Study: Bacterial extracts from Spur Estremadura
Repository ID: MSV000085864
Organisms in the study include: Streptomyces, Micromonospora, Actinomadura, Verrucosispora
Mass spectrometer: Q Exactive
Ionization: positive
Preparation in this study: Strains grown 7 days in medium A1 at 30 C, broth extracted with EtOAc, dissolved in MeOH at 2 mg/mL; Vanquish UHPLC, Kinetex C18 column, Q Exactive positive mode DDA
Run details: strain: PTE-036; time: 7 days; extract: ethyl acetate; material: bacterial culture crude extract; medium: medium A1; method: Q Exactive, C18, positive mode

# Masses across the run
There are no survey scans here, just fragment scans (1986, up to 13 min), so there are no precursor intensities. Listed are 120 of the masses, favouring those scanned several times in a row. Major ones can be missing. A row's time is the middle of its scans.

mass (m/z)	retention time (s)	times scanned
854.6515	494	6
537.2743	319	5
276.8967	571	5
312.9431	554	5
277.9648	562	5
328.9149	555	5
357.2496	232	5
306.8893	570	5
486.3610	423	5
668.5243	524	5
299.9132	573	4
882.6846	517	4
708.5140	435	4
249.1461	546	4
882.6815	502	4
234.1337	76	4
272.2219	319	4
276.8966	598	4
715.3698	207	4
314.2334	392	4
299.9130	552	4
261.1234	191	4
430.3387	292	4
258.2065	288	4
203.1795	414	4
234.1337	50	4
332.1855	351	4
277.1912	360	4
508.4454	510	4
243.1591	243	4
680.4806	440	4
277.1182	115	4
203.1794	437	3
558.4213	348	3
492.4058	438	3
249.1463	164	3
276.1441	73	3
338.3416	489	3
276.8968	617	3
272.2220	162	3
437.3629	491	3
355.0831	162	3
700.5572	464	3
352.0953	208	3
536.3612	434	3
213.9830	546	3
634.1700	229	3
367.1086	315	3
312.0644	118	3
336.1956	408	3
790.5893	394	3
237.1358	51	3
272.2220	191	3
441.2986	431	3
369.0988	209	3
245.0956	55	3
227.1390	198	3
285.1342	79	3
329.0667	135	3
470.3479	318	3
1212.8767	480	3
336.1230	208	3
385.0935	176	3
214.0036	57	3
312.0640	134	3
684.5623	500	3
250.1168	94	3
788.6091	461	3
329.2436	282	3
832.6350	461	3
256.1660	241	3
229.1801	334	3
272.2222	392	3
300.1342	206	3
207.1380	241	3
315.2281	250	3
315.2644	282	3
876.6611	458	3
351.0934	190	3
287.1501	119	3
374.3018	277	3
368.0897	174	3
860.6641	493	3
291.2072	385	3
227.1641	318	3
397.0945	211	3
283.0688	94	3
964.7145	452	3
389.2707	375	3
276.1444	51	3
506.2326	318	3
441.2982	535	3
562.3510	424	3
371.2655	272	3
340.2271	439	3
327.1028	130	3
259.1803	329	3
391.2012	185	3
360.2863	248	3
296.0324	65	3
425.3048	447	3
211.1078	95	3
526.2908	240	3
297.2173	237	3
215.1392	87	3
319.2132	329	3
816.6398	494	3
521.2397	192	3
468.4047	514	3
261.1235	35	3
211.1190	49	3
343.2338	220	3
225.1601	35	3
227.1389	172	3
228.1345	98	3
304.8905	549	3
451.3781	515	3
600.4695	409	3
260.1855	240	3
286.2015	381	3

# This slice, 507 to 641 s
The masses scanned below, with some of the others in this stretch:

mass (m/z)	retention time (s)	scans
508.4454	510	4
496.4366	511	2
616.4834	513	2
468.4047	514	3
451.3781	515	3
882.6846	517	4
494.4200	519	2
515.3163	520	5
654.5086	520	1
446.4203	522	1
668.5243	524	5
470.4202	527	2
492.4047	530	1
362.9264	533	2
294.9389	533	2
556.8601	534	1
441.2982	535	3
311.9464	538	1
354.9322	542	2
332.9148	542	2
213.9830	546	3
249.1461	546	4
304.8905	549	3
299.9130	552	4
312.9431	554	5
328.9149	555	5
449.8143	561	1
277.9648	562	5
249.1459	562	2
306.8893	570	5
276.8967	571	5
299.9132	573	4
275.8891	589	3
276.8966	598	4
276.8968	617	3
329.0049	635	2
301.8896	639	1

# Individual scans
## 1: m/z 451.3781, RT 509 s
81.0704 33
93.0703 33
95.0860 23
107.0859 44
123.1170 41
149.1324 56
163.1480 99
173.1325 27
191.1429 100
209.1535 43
Ion formula probably C28H51O4+. Estimated probability 0.88.
Fragment ions:
209.1535: C13H21O2+
191.1429: C13H19O+
173.1325: C13H17+
163.1480: C12H19+
149.1324: C11H17+
123.1170: C9H15+
107.0859: C8H11+
95.0860: C7H11+
93.0703: C7H9+
81.0704: C6H9+

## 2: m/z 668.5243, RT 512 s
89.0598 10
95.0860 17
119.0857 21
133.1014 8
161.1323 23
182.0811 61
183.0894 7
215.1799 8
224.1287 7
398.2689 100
Ion formula probably C42H70NO5+. Estimated probability 0.50.
Fragment ions:
398.2689: C25H36NO3+
224.1287: C12H18NO3+
215.1799: C16H23+
182.0811: C9H12NO3+
161.1323: C12H17+
133.1014: C10H13+
119.0857: C9H11+
95.0860: C7H11+

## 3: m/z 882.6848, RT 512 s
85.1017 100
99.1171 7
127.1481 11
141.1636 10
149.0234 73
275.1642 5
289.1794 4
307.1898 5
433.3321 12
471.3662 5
C54H92NO8+; most likely C27H44O4 as [2M+NH4]+. No structure assigned. This ion alone may not settle the call. Estimated probability 0.74.
Fragment ions:
433.3321: C27H45O4+
307.1898: C18H27O4+
289.1794: C18H25O3+
275.1642: C17H23O3+
149.0234: C8H5O3+
141.1636: C10H21+
127.1481: C9H19+
99.1171: C7H15+
85.1017: C6H13+

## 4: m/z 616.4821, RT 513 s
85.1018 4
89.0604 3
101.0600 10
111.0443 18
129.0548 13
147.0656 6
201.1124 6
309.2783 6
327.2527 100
Low-mass fragments fit 147.0656 C6H11O4+, 129.0548 C6H9O3+, 111.0443 C6H7O2+, 101.0600 C5H9O2+.

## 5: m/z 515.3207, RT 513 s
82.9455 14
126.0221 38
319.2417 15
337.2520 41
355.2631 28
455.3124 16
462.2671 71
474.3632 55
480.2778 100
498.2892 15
Ion formula probably C23H43N6O7+. The call may need more than this one scan.

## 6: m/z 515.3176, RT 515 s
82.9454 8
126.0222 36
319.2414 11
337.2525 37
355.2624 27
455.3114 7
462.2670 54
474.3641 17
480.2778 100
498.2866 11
Ion formula probably C23H43N6O7+. The call may need more than this one scan.

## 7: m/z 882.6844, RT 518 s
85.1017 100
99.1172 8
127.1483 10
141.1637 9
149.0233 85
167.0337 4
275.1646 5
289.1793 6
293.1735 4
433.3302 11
Ion formula probably C54H92NO8+. This ion alone may not settle the call. Estimated probability 0.57.
Fragment ions:
433.3302: C27H45O4+
289.1793: C18H25O3+
275.1646: C17H23O3+
167.0337: C8H7O4+
149.0233: C8H5O3+
141.1637: C10H21+
127.1483: C9H19+
99.1172: C7H15+
85.1017: C6H13+

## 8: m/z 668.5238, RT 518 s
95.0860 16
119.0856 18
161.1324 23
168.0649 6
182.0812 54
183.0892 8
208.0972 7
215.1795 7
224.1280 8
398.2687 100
Ion formula probably C42H70NO5+. Estimated probability 0.50.
Fragment ions:
398.2687: C25H36NO3+
224.1280: C12H18NO3+
215.1795: C16H23+
208.0972: C11H14NO3+
182.0812: C9H12NO3+
168.0649: C8H10NO3+
161.1324: C12H17+
119.0856: C9H11+
95.0860: C7H11+

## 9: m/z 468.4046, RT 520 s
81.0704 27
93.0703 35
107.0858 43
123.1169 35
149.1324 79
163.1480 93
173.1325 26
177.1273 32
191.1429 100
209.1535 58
The ion is C28H54NO4+. Estimated probability 0.93.
Fragment ions:
209.1535: C13H21O2+
191.1429: C13H19O+
177.1273: C12H17O+
173.1325: C13H17+
163.1480: C12H19+
149.1324: C11H17+
123.1169: C9H15+
107.0858: C8H11+
93.0703: C7H9+
81.0704: C6H9+

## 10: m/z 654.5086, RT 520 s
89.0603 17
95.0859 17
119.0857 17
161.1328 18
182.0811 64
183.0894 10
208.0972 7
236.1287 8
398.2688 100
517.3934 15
C41H68NO5+; most likely C41H67NO5 as [M+H]+. No structure assigned. Estimated probability 0.77.
Fragment ions:
398.2688: C25H36NO3+
236.1287: C13H18NO3+
208.0972: C11H14NO3+
182.0811: C9H12NO3+
161.1328: C12H17+
119.0857: C9H11+
95.0859: C7H11+

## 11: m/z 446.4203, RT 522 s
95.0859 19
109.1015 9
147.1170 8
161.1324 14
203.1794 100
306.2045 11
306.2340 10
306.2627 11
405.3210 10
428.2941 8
Ion formula probably C26H56NO4+. Estimated probability 0.79.
Fragment ions:
203.1794: C15H23+
161.1324: C12H17+
147.1170: C11H15+
109.1015: C8H13+
95.0859: C7H11+

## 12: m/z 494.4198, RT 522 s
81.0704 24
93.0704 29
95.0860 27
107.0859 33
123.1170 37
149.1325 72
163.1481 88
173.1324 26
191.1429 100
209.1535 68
The ion is C30H56NO4+. Estimated probability 0.98.
Fragment ions:
209.1535: C13H21O2+
191.1429: C13H19O+
173.1324: C13H17+
163.1481: C12H19+
149.1325: C11H17+
123.1170: C9H15+
107.0859: C8H11+
95.0860: C7H11+
93.0704: C7H9+
81.0704: C6H9+

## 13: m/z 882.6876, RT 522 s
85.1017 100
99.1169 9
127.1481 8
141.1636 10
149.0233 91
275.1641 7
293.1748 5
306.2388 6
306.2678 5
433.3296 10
Low-mass fragments fit 141.1636 C10H21+, 127.1481 C9H19+, 99.1169 C7H15+, 85.1017 C6H13+.

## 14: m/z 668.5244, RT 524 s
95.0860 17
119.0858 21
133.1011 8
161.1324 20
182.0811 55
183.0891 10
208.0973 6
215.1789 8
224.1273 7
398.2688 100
Ion formula probably C42H70NO5+. Estimated probability 0.50.
Fragment ions:
398.2688: C25H36NO3+
224.1273: C12H18NO3+
215.1789: C16H23+
208.0973: C11H14NO3+
182.0811: C9H12NO3+
161.1324: C12H17+
133.1011: C10H13+
119.0858: C9H11+
95.0860: C7H11+

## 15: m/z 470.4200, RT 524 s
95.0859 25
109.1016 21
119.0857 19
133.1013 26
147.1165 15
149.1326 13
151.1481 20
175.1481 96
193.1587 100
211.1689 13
The ion is C28H56NO4+. Estimated probability 0.98. Class: Fatty Acyls.
Fragment ions:
211.1689: C13H23O2+
193.1587: C13H21O+
175.1481: C13H19+
151.1481: C11H19+
149.1326: C11H17+
147.1165: C11H15+
133.1013: C10H13+
119.0857: C9H11+
109.1016: C8H13+
95.0859: C7H11+

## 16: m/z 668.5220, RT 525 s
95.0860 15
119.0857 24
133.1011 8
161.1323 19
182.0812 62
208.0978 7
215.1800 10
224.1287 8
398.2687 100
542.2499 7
Ion formula probably C42H70NO5+. Estimated probability 0.50.
Fragment ions:
398.2687: C25H36NO3+
224.1287: C12H18NO3+
215.1800: C16H23+
208.0978: C11H14NO3+
182.0812: C9H12NO3+
161.1323: C12H17+
133.1011: C10H13+
119.0857: C9H11+
95.0860: C7H11+

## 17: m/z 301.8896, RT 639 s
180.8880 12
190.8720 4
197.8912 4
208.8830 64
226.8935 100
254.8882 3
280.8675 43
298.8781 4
Reads as inorganic or metal-containing ion. Estimated probability 0.80.

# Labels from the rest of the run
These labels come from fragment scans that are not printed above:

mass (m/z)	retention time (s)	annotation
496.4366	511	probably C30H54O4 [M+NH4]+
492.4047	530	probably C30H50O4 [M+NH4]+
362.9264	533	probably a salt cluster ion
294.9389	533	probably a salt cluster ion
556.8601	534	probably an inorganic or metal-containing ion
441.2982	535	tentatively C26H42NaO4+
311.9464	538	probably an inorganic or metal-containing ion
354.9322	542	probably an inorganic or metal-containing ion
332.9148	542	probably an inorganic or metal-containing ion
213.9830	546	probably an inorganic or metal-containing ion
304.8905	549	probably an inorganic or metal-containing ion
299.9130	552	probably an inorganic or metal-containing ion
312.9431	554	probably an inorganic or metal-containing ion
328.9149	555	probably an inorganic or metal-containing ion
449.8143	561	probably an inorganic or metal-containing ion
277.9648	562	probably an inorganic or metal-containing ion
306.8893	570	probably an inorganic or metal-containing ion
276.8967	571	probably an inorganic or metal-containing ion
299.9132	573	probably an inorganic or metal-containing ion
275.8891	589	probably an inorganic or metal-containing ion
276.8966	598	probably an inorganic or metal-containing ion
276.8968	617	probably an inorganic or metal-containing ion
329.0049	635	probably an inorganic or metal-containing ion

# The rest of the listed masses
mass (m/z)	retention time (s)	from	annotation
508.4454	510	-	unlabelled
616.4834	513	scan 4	unlabelled
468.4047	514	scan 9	C28H54NO4+
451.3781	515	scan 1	tentatively C28H51O4+
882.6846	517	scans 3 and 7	probably C27H44O4 [2M+NH4]+
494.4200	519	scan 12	C30H56NO4+
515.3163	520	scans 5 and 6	tentatively C23H43N6O7+
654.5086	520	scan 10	probably C41H67NO5 [M+H]+
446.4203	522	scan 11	tentatively C26H56NO4+
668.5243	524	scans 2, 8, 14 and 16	tentatively C42H70NO5+
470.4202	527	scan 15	C28H56NO4+
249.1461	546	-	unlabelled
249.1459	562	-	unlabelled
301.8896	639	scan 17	probably an inorganic or metal-containing ion